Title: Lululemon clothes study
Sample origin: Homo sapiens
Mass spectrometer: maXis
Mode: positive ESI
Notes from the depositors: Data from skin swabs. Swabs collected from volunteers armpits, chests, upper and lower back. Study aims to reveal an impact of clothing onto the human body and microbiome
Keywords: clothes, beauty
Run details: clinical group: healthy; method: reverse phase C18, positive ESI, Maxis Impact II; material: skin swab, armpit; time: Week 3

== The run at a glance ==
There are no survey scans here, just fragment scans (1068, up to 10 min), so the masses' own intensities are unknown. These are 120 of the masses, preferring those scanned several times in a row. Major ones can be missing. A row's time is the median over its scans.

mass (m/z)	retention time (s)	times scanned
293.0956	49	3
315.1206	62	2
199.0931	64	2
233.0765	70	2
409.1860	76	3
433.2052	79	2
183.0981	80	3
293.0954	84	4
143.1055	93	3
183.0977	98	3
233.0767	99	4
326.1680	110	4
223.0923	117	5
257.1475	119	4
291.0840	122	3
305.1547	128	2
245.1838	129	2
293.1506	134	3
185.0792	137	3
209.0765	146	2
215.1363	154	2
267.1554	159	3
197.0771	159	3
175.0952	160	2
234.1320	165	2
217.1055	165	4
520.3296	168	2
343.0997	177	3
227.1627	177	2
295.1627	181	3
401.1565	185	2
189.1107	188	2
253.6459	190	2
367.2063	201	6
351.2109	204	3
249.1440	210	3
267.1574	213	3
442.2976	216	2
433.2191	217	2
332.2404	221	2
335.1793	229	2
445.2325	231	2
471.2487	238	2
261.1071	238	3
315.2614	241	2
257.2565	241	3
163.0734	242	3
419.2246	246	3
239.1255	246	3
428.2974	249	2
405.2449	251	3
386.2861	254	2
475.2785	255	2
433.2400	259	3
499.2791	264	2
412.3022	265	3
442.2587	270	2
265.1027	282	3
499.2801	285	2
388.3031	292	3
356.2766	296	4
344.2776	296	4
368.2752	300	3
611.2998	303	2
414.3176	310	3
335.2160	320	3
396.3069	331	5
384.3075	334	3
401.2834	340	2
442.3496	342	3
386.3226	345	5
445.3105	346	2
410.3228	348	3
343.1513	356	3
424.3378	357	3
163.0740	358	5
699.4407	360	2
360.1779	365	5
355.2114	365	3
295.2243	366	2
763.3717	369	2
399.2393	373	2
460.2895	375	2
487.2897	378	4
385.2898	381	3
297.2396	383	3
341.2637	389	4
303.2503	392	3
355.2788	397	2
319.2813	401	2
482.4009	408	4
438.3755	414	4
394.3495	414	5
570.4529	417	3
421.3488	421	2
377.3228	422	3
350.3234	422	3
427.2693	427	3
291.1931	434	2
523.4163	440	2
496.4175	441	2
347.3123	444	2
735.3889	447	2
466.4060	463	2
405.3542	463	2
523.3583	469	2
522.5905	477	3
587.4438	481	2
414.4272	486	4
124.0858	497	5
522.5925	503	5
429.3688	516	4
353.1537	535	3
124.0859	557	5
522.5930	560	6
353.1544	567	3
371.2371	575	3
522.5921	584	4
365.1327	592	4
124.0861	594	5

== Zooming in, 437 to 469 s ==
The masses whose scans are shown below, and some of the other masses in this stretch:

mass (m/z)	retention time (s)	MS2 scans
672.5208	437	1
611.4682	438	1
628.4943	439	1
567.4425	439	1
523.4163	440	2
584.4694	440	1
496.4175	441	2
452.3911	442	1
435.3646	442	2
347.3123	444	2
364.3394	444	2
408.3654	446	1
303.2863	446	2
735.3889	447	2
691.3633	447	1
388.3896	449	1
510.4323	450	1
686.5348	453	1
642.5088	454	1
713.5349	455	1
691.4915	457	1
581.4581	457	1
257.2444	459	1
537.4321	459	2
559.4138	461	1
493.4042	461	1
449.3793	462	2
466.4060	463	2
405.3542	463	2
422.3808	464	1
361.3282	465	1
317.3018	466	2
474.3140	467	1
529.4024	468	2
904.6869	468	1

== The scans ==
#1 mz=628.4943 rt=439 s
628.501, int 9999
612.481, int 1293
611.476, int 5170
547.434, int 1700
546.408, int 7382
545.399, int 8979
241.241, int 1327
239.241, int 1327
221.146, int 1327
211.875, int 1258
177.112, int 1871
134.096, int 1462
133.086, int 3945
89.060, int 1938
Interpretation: Tentative composition C32H70NO10+. A better scan would help confirm this. Confidence 0.73.
Fragment ions: m/z 89.060 C4H9O2+; m/z 133.086 C6H13O3+; m/z 177.112 C8H17O4+; m/z 611.476 C32H67O10+ loss of NH3; m/z 628.501 precursor

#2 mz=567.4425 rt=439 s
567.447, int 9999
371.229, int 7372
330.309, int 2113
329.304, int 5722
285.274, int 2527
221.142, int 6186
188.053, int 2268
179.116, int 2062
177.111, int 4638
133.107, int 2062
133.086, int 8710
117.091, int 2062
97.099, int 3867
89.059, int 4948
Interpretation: Tentative composition C30H63O9+. A better scan would help confirm this.

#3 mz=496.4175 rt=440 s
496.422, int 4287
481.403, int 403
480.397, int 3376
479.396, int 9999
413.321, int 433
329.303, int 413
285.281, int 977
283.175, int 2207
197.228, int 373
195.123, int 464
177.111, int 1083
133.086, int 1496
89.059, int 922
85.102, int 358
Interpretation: [M+NH4]+ of C26H54O7; a weak lead is 3,6,9,12,15,18-Hexaoxadotriacontan-1-ol, CCCCCCCCCCCCCCOCCOCCOCCOCCOCCOCCO or something close to it. Confidence 0.65.
Fragment ions: m/z 195.123 C8H19O5+; m/z 283.175 C12H27O7+; m/z 479.396 C26H55O7+ loss of NH3; m/z 496.422 precursor

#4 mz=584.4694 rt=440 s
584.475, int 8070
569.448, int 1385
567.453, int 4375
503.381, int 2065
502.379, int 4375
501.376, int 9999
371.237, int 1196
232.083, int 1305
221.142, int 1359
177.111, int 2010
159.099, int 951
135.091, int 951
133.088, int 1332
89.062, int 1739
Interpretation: Tentative composition C30H66NO9+. A better scan would help confirm this.

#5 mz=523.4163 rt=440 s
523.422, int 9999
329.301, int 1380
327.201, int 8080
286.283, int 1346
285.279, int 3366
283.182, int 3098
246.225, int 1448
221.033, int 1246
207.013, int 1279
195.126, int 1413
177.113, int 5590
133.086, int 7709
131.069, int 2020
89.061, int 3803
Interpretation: C28H59O8+; most likely C28H58O8 as [M+H]+. No structure assigned. A better scan would help confirm this. Confidence 0.71.
Fragment ions: m/z 131.069 C6H11O3+; m/z 285.279 C18H37O2+; m/z 327.201 C14H31O8+; m/z 523.422 precursor
Possible structures for C28H58O8 [M+H]+ (probability): CCCCCCCCCCCCCCOCCOCCOCCOCCOCCOCCOCCO, p=0.28; CC(C)(C)OCCCCCCCCCCCCOCCOCCOCCOCCOCCOCCO, p=0.06; other, p=0.66

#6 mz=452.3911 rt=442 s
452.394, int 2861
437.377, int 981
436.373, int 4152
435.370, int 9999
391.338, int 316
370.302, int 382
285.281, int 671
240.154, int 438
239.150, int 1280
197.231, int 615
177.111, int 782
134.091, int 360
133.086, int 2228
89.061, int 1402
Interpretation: [M+NH4]+ of C24H50O6; a weak lead is CCCCCCCCCCCCCCOCCOCCOCCOCCOCCO or something close to it. Confidence 0.64.
Fragment ions: m/z 239.150 C10H23O6+; m/z 435.370 C24H51O6+ loss of NH3; m/z 452.394 precursor

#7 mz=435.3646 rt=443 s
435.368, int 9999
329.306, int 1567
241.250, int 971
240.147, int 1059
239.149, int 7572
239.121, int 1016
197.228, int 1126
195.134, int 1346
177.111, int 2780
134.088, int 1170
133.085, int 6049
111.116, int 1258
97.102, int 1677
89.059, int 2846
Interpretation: Comes out with scan 6, and together they fit one molecule, C24H50O6, as [M+NH4]+ there and [M+H]+ here. Going by this scan only: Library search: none. Formula: undetermined. By mass alone: 111.116 C8H15+, 97.102 C7H13+, 89.059 C4H9O2+. Possible markers: 89.059 (polyethylene glycol unit).

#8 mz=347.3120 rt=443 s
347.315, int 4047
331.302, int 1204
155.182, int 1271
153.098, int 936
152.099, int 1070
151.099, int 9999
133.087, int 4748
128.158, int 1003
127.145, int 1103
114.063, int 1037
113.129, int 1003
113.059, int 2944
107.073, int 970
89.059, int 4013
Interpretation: Tentative composition C20H43O4+. A better scan would help confirm this. Some main peaks are unassigned, so the spectrum may be mixed.

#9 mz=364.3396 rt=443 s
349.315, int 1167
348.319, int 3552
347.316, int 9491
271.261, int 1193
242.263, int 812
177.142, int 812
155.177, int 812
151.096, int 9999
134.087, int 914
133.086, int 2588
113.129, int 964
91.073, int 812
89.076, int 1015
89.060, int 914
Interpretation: Tentative composition C20H46NO4+. This ion alone may not settle the call. Confidence 0.80.
Fragment ions: m/z 151.096 C6H15O4+; m/z 271.261 C17H35O2+; m/z 347.316 C20H43O4+ loss of NH3

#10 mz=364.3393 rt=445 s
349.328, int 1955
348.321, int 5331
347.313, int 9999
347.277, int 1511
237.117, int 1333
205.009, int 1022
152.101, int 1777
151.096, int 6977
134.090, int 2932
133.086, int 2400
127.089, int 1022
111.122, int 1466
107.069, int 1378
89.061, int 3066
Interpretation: Tentative composition C20H46NO4+. This ion alone may not settle the call. Confidence 0.68.
Fragment ions: m/z 107.069 C4H11O3+; m/z 151.096 C6H15O4+; m/z 347.313 C20H43O4+ loss of NH3

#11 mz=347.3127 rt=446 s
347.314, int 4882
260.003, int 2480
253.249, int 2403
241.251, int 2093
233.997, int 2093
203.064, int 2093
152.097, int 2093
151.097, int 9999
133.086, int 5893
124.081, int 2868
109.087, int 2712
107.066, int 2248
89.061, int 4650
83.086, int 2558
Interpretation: Tentative composition C20H43O4+.

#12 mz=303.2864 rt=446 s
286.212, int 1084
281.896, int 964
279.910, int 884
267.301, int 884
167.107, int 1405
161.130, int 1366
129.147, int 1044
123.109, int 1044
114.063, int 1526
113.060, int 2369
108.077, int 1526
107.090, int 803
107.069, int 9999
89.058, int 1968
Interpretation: C18H39O3+; most likely C18H38O3 as [M+H]+. No structure assigned. A better scan would help confirm this. Confidence 0.86.
Fragment ions: m/z 107.069 C4H11O3+
Possible structures for C18H38O3 [M+H]+ (probability): 2-(2-tetradecoxyethoxy)ethanol, CCCCCCCCCCCCCCOCCOCCO, p=0.36; other, p=0.64

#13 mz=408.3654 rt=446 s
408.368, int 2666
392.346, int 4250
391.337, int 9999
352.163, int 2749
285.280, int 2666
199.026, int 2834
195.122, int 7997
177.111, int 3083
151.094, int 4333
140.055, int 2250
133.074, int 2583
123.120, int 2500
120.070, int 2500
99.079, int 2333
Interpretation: Tentative composition C22H50NO5+. This ion alone may not settle the call.

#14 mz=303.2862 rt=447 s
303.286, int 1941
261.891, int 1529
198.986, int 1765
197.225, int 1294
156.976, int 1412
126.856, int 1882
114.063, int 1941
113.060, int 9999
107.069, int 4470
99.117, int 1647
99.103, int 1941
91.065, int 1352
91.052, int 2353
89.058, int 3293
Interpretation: Tentative composition C18H39O3+. A better scan would help confirm this.

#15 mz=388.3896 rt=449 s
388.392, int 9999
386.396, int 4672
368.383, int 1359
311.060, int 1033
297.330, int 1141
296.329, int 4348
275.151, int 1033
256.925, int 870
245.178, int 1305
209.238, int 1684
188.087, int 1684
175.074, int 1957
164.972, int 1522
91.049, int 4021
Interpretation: Tentative composition C27H50N+. A better scan would help confirm this. Some main peaks are unassigned, so the spectrum may be mixed.

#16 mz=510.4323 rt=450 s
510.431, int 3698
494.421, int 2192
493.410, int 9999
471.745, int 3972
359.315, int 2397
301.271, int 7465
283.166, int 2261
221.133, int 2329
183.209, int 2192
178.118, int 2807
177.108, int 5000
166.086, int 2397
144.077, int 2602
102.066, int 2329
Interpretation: Tentative composition C27H60NO7+. A better scan would help confirm this. Some main peaks are unassigned, so the spectrum may be mixed.

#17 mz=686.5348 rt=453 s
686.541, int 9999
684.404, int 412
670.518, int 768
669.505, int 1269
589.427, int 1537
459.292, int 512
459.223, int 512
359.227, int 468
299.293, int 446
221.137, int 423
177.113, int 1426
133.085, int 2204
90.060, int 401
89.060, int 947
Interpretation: Tentative composition C35H76NO11+. A better scan would help confirm this.

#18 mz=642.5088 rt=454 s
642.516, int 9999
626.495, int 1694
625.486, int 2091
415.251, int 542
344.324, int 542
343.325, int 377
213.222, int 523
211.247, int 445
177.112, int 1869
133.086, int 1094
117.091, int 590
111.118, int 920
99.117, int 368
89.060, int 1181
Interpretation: C33H72NO10+; most likely C33H68O10 as [M+NH4]+. No structure assigned. A better scan would help confirm this. Confidence 0.79.
Fragment ions: m/z 89.060 C4H9O2+; m/z 99.117 C7H15+; m/z 111.118 C8H15+; m/z 117.091 C6H13O2+; m/z 133.086 C6H13O3+; m/z 177.112 C8H17O4+; m/z 213.222 C14H29O+; m/z 415.251 C18H39O10+; m/z 625.486 C33H69O10+ loss of NH3; m/z 642.516 precursor
Possible structures for C33H68O10 [M+NH4]+ (probability): CCCCCCCCCCCCCCCOCCOCCOCCOCCOCCOCCOCCOCCOCCO, p=0.39; CCCCCCCCOCCOCCOCCOCCOCCOCCOCCOCCOCCOCCCCCCC, p=0.04; other, p=0.57

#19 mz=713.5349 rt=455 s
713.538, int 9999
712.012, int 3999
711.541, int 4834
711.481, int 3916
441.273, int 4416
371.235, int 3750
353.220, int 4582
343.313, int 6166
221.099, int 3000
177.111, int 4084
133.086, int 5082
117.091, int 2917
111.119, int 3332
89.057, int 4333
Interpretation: Tentative composition C37H77O12+. A better scan would help confirm this.

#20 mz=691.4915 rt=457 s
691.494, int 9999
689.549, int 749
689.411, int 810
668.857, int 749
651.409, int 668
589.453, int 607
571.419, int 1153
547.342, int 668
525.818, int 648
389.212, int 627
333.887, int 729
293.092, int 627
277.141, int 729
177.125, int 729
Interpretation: Tentative composition C35H72NaO11+. This ion alone may not settle the call.

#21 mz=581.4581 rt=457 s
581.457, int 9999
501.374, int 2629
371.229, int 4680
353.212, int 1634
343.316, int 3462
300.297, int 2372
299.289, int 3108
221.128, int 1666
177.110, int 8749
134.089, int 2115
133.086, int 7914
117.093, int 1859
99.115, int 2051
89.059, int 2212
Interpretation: The ion is C31H65O9+. A better scan would help confirm this.

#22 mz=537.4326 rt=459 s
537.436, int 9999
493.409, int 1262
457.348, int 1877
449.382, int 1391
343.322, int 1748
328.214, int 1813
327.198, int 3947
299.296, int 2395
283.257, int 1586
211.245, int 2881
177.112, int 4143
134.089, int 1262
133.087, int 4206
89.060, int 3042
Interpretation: C29H61O8+; most likely C29H60O8 as [M+H]+. No structure assigned. Confidence 0.91. Class: Organooxygen compounds. A better scan would help confirm this.
Fragment ions: m/z 299.296 C19H39O2+; m/z 327.198 C14H31O8+; m/z 343.322 C21H43O3+; m/z 449.382 C25H53O6+ loss of C4H8O2; m/z 457.348 C26H49O6+; m/z 493.409 C27H57O7+ loss of C2H4O; m/z 537.436 precursor
Possible structures for C29H60O8 [M+H]+ (probability): CCCCCCCCCCCCCCCOCCOCCOCCOCCOCCOCCOCCO, p=0.26; other, p=0.74

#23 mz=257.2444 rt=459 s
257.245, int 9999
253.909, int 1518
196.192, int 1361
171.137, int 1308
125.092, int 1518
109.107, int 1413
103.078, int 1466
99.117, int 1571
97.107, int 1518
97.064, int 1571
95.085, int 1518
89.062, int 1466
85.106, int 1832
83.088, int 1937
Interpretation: Tentative composition C16H33O2+. A better scan would help confirm this.

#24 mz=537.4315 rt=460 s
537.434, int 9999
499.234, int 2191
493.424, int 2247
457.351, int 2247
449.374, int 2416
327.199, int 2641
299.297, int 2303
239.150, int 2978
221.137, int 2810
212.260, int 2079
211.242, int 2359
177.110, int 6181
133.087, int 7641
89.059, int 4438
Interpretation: The ion is C29H61O8+. A better scan would help confirm this.

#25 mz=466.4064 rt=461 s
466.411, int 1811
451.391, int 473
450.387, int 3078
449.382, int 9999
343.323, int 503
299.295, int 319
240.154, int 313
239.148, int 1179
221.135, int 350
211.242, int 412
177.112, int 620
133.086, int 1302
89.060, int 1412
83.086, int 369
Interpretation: [M+NH4]+ of C25H52O6; a weak lead is CCCCCCCCCCCCCCCOCCOCCOCCOCCOCCO or something close to it. Confidence 0.56.
Fragment ions: m/z 211.242 C15H31+; m/z 239.148 C10H23O6+; m/z 449.382 C25H53O6+ loss of NH3; m/z 466.411 precursor

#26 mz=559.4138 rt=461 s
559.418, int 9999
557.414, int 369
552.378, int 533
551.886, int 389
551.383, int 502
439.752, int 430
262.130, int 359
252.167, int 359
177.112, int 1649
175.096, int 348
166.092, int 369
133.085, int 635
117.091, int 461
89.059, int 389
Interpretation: Elutes with scan 22, and together they fit one molecule, C29H60O8, as [M+H]+ there and [M+Na]+ here. The ion is then C29H60NaO8+.

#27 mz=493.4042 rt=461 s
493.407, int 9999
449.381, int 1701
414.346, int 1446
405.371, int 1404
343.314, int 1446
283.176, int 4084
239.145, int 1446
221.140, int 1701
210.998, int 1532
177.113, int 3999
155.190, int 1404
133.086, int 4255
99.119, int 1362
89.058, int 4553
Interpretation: Tentative composition C27H57O7+. A better scan would help confirm this.

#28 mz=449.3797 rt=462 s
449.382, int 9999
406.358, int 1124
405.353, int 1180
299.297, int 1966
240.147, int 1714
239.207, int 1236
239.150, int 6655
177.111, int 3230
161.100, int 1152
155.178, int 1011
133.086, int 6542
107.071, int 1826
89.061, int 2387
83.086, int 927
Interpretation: Appears at about the same time as scan 25, and the two masses fit one molecule, C25H52O6, as [M+NH4]+ there and [M+H]+ here. [M+H]+ of C25H52O6; a weak lead is CCCCCCCCCCCCCCCOCCOCCOCCOCCOCCO or something close to it. Confidence 0.52. Class: Organooxygen compounds.
Fragment ions: m/z 83.086 C6H11+; m/z 107.071 C4H11O3+; m/z 155.178 C11H23+; m/z 239.150 C10H23O6+; m/z 299.297 C19H39O2+; m/z 405.353 C23H49O5+ loss of C2H4O; m/z 449.382 precursor

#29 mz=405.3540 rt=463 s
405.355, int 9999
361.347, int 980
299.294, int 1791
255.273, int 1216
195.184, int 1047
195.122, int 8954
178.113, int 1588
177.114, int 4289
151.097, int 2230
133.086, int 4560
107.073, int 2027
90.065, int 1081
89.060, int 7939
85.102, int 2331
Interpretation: [M+H]+ of C23H48O5; a weak lead is 2-[2-[2-(2-pentadecoxyethoxy)ethoxy]ethoxy]ethanol, CCCCCCCCCCCCCCCOCCOCCOCCOCCO or something close to it. Confidence 0.61.
Fragment ions: m/z 85.102 C6H13+; m/z 151.097 C6H15O4+; m/z 195.122 C8H19O5+; m/z 299.294 C19H39O2+; m/z 405.355 precursor

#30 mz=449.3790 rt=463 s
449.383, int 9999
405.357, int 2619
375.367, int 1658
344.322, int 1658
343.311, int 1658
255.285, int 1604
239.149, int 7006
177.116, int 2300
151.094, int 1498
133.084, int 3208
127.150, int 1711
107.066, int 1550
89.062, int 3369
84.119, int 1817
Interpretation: Comes out with scan 25, and together they fit one molecule, C25H52O6, as [M+NH4]+ there and [M+H]+ here. The ion is then C25H53O6+.

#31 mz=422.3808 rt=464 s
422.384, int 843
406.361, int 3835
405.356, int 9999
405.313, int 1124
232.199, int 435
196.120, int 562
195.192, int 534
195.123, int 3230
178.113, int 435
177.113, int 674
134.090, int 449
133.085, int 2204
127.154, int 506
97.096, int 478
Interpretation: Appears at about the same time as scan 29, and together they fit one molecule, C23H48O5, as [M+H]+ there and [M+NH4]+ here. The ion is then C23H52NO5+.
Fragment ions: m/z 195.123 C8H19O5+; m/z 196.120 C7H18NO5+; m/z 405.356 C23H49O5+ loss of NH3; m/z 422.384 precursor
Possible structures for C23H48O5 [M+NH4]+ (probability): 2-[2-[2-(2-pentadecoxyethoxy)ethoxy]ethoxy]ethanol, CCCCCCCCCCCCCCCOCCOCCOCCOCCO, p=0.29; other, p=0.71

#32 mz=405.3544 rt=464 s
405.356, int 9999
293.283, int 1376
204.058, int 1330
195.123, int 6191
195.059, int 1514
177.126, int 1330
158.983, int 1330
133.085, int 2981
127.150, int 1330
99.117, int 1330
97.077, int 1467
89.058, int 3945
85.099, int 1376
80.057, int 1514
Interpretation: Tentative composition C23H49O5+.

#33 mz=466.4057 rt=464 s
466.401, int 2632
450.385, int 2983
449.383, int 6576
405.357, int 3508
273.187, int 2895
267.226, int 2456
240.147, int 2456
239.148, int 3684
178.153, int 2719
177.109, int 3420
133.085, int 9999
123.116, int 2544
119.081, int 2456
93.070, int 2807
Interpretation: Tentative composition C25H56NO6+. A better scan would help confirm this. Some main peaks are unassigned, so the spectrum may be mixed.

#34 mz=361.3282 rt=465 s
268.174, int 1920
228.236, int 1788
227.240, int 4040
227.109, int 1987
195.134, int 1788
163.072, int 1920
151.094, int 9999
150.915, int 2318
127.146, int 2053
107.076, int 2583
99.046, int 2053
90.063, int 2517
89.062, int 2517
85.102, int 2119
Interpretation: Tentative composition C21H45O4+. Some main peaks are unassigned, so the spectrum may be mixed.

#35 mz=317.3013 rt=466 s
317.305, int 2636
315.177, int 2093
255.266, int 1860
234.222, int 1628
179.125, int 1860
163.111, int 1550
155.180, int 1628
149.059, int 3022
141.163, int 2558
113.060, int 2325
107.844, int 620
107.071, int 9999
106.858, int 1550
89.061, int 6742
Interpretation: C19H41O3+; most likely C19H40O3 as [M+H]+. No structure assigned. A better scan would help confirm this. Confidence 0.78.
Fragment ions: m/z 107.071 C4H11O3+; m/z 141.163 C10H21+; m/z 155.180 C11H23+; m/z 255.266 C17H35O+ loss of C2H6O2; m/z 317.305 precursor
Possible structures for C19H40O3 [M+H]+ (probability): 2-(2-pentadecoxyethoxy)ethanol, CCCCCCCCCCCCCCCOCCOCCO, p=0.35; 2-[2-(3,7,11-trimethyldodecoxy)ethoxy]ethanol, CC(C)CCCC(C)CCCC(C)CCOCCOCCO, p=0.03; other, p=0.62

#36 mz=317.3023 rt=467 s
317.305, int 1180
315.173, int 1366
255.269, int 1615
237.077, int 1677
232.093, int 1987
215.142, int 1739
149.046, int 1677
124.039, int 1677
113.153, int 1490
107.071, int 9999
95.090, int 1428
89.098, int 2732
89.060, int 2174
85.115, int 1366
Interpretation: C19H41O3+; most likely C19H40O3 as [M+H]+. No structure assigned. A better scan would help confirm this. Confidence 0.86.
Fragment ions: m/z 89.098 C5H13O+; m/z 107.071 C4H11O3+; m/z 255.269 C17H35O+ loss of C2H6O2; m/z 317.305 precursor
Possible structures for C19H40O3 [M+H]+ (probability): 2-(2-pentadecoxyethoxy)ethanol, CCCCCCCCCCCCCCCOCCOCCO, p=0.39; 2-[2-(3,7,11-trimethyldodecoxy)ethoxy]ethanol, CC(C)CCCC(C)CCCC(C)CCOCCOCCO, p=0.04; other, p=0.57

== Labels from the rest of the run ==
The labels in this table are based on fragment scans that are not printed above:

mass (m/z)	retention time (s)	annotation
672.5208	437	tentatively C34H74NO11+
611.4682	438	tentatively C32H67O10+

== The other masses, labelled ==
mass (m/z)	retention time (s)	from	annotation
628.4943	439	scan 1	tentatively C32H70NO10+
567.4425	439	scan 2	tentatively C30H63O9+
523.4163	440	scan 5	probably C28H58O8 [M+H]+
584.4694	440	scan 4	tentatively C30H66NO9+
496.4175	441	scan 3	tentatively 3,6,9,12,15,18-Hexaoxadotriacontan-1-ol or an isomer, C26H54O7 [M+NH4]+, usually a lab contaminant
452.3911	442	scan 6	tentatively CCCCCCCCCCCCCCOCCOCCOCCOCCOCCO or an isomer, C24H50O6 [M+NH4]+, usually a lab contaminant
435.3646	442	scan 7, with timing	probably [M+H]+ of the molecule that gives 452.3911 (tentatively CCCCCCCCCCCCCCOCCOCCOCCOCCOCCO or an isomer), usually a lab contaminant
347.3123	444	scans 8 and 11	tentatively C20H43O4+ (the spectrum may be mixed)
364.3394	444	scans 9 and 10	tentatively C20H46NO4+
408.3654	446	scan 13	tentatively C22H50NO5+
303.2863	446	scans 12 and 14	probably C18H38O3 [M+H]+
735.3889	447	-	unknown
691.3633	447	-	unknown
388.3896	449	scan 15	tentatively C27H50N+ (the spectrum may be mixed)
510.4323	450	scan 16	tentatively C27H60NO7+ (the spectrum may be mixed)
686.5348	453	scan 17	tentatively C35H76NO11+
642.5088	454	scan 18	probably C33H68O10 [M+NH4]+
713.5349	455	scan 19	tentatively C37H77O12+
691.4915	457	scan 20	tentatively C35H72NaO11+
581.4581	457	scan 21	probably C31H65O9+, in a PEG-type series, so probably a contaminant
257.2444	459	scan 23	tentatively C16H33O2+
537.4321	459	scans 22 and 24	probably C29H60O8 [M+H]+, in a PEG-type series, so probably a contaminant
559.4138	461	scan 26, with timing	probably [M+Na]+ of the molecule that gives 537.4321 (C29H60O8), in a PEG-type series, so probably a contaminant
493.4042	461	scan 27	tentatively C27H57O7+, in a PEG-type series, so probably a contaminant
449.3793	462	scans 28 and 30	tentatively CCCCCCCCCCCCCCCOCCOCCOCCOCCOCCO or an isomer, C25H52O6 [M+H]+, usually a lab contaminant
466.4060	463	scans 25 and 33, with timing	probably [M+NH4]+ of the molecule that gives 449.3793 (tentatively CCCCCCCCCCCCCCCOCCOCCOCCOCCOCCO or an isomer), usually a lab contaminant
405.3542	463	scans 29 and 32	tentatively 2-[2-[2-(2-pentadecoxyethoxy)ethoxy]ethoxy]ethanol or an isomer, C23H48O5 [M+H]+, usually a lab contaminant
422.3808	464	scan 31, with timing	probably [M+NH4]+ of the molecule that gives 405.3542 (C23H48O5), usually a lab contaminant
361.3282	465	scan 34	tentatively C21H45O4+ (the spectrum may be mixed), in a PEG-type series, so probably a contaminant
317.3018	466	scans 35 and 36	probably C19H40O3 [M+H]+, in a PEG-type series, so probably a contaminant
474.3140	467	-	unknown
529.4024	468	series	likely a PEG-type polymer or detergent, one of a series with steps of C2H4O
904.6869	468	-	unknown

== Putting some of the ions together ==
- At 442 s, 2 masses probably come from one molecule, tentatively CCCCCCCCCCCCCCOCCOCCOCCOCCOCCO or an isomer (C24H50O6), usually a lab contaminant: 452.3911 [M+NH4]+ and 435.3646 [M+H]+.
- At 459 s, 2 masses probably come from one molecule, C29H60O8, in a PEG-type series, so probably a contaminant: 537.4321 [M+H]+ and 559.4138 [M+Na]+.
- At 462 s, 2 masses probably come from one molecule, tentatively CCCCCCCCCCCCCCCOCCOCCOCCOCCOCCO or an isomer (C25H52O6), usually a lab contaminant: 449.3793 [M+H]+ and 466.4060 [M+NH4]+.
- At 463 s, 2 masses probably come from one molecule, tentatively 2-[2-[2-(2-pentadecoxyethoxy)ethoxy]ethoxy]ethanol or an isomer (C23H48O5), usually a lab contaminant: 405.3542 [M+H]+ and 422.3808 [M+NH4]+.